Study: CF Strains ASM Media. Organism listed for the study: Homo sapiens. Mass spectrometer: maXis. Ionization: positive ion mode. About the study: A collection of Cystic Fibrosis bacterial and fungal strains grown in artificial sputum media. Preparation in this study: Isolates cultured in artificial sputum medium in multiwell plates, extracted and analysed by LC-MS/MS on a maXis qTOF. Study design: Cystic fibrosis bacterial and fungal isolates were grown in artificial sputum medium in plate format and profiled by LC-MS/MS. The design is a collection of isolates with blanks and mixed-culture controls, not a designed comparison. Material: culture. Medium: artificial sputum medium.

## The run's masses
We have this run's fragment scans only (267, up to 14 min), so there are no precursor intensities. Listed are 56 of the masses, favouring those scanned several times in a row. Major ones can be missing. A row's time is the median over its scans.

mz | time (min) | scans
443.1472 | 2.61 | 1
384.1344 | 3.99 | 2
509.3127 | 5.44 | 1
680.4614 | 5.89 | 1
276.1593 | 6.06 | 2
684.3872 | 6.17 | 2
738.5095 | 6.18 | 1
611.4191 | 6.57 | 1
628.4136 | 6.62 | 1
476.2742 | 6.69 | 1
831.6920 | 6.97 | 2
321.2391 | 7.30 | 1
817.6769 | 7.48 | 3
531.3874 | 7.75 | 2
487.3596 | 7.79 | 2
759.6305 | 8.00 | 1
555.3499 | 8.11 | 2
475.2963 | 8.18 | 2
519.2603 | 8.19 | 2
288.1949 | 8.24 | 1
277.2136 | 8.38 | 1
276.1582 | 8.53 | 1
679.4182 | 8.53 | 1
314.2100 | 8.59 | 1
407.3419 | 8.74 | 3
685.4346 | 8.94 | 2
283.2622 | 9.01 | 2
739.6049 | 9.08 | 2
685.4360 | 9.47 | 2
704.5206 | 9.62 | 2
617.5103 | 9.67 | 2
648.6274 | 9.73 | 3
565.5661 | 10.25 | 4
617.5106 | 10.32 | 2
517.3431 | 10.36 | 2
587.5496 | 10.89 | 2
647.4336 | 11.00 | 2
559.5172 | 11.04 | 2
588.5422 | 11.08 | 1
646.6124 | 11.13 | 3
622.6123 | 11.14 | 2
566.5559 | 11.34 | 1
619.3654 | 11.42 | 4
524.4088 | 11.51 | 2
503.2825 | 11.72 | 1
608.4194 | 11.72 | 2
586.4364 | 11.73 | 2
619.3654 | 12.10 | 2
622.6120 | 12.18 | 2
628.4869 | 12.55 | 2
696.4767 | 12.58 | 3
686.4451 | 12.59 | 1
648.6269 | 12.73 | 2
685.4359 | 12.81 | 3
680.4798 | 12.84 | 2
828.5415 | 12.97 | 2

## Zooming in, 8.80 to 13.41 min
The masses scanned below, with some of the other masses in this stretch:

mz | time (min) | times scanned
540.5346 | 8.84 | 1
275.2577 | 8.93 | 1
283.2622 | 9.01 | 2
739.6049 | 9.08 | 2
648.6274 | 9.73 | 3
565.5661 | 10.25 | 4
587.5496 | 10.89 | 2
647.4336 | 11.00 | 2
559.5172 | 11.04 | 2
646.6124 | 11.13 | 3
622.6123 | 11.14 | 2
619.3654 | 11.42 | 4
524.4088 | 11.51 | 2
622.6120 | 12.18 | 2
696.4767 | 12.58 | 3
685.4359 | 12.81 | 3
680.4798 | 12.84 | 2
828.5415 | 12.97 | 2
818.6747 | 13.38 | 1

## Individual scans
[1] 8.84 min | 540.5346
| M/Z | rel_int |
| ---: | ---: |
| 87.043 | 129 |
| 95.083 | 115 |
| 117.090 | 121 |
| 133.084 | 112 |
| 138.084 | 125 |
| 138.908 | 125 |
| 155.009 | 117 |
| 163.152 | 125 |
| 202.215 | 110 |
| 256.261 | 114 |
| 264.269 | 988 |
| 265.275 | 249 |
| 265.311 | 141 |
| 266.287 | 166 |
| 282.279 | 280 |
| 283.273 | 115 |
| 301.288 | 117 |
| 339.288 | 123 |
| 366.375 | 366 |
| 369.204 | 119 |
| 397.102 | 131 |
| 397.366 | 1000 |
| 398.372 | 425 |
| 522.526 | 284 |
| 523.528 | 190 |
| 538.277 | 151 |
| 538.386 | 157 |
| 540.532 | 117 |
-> Tentative composition C34H70NO3+.

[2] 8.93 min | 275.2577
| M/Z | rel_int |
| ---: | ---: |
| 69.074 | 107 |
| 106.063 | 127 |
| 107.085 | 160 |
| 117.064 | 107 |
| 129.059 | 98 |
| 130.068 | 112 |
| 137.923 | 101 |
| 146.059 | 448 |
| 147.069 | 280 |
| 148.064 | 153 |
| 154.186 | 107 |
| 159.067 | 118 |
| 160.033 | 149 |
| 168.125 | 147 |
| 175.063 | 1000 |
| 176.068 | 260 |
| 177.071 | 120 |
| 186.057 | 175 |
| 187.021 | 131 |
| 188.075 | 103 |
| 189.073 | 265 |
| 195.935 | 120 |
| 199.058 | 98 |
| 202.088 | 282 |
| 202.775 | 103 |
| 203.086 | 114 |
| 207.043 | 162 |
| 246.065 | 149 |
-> Tentative composition C16H35O3+. This ion alone may not settle the call. Much of the strong signal is not assigned to this ion.

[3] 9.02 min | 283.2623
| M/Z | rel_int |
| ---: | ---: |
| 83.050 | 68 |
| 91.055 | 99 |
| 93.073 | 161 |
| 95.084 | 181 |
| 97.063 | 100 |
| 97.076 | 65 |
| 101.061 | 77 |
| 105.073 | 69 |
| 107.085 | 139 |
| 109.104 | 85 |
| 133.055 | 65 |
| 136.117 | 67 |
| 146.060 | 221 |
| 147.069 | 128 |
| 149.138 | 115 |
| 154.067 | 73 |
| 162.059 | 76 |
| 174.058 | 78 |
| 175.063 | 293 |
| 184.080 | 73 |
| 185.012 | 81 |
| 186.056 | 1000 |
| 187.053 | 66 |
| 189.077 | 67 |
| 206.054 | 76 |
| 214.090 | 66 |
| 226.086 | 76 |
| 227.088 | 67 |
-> Tentative composition C18H35O2+. This scan alone may not settle the call. Much of the strong signal is not assigned to this ion.

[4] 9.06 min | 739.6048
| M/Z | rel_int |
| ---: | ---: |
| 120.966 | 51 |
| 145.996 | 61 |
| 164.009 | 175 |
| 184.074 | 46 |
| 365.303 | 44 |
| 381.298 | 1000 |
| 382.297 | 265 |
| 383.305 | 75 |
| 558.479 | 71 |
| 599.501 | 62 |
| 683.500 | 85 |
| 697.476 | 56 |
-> The ion is C42H84NaO8+. This scan alone may not settle the call.

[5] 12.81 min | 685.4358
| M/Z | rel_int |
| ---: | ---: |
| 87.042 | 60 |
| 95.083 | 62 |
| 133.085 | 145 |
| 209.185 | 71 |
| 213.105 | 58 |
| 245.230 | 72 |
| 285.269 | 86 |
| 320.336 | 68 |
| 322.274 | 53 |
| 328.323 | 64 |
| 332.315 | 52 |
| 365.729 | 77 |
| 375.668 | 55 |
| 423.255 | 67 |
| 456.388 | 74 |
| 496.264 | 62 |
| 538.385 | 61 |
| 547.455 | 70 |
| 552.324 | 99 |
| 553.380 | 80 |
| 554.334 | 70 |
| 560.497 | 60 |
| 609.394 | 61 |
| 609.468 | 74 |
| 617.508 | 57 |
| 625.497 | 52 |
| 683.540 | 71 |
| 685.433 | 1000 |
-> The ion is C42H63NaO4P+. This ion alone may not settle the call.

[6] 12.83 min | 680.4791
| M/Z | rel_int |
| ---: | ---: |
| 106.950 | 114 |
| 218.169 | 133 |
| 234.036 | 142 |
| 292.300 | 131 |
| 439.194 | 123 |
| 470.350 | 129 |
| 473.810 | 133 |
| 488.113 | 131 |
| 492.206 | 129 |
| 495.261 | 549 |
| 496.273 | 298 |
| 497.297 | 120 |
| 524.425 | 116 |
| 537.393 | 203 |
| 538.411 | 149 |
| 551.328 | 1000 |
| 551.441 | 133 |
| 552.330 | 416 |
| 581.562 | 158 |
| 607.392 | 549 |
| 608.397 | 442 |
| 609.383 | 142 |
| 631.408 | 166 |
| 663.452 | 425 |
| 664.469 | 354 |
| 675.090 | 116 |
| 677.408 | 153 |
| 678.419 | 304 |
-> [M+NH4]+ of C42H63O4P; best candidate, uncertain: Tris(2,4-di-tert-butylphenyl)phosphate, CC(C)(C)c1ccc(OP(=O)(Oc2ccc(C(C)(C)C)cc2C(C)(C)C)Oc2ccc(C(C)(C)C)cc2C(C)(C)C)c(C(C)(C)C)c1.

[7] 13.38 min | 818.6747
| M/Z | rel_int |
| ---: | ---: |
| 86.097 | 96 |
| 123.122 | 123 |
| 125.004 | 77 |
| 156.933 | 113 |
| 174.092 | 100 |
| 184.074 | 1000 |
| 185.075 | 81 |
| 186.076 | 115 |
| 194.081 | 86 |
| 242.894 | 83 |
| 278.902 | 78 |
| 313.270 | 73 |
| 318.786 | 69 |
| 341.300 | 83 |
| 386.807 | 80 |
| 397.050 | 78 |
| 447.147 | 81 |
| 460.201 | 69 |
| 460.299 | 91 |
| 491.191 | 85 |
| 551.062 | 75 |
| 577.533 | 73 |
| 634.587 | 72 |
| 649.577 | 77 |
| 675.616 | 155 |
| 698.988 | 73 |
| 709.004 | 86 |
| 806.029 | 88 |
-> Tentatively the lipid SM 40:2;O3 (C45H89N2O7P, [M+NH4]+).
Peak assignments:
- 86.097 = C5H12N+
- 174.092 = C11H12NO+
- 184.074 = C5H15NO4P+
- 194.081 = C10H12NO3+

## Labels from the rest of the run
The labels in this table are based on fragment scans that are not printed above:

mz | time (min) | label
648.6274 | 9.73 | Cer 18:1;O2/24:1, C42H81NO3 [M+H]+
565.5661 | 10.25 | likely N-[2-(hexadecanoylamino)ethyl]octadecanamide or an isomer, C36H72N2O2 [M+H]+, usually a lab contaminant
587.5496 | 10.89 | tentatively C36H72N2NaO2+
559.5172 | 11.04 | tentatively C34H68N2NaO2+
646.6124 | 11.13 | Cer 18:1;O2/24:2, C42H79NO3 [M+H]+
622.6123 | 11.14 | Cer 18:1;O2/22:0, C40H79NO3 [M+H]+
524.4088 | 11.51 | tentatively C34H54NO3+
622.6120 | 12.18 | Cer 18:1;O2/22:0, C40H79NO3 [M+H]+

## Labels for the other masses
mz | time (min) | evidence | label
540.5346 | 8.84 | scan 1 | tentatively C34H70NO3+
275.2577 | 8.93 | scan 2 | tentatively C16H35O3+ (the spectrum may be mixed)
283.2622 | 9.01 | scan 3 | tentatively C18H35O2+ (the spectrum may be mixed)
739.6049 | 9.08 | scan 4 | probably C42H84NaO8+
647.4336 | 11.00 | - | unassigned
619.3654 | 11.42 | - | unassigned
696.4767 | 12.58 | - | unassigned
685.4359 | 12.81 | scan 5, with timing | probably [M+Na]+ of the molecule that gives 680.4798 (tentatively Tris(2,4-di-tert-butylphenyl)phosphate), usually a lab contaminant
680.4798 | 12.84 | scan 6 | tentatively Tris(2,4-di-tert-butylphenyl)phosphate, C42H63O4P [M+NH4]+, usually a lab contaminant
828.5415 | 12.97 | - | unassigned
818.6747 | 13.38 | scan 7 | tentatively SM 40:2;O3, C45H89N2O7P [M+NH4]+

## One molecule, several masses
- At 12.84 min, 2 masses probably come from one molecule, tentatively Tris(2,4-di-tert-butylphenyl)phosphate (C42H63O4P), usually a lab contaminant: 680.4798 [M+NH4]+ and 685.4359 [M+Na]+.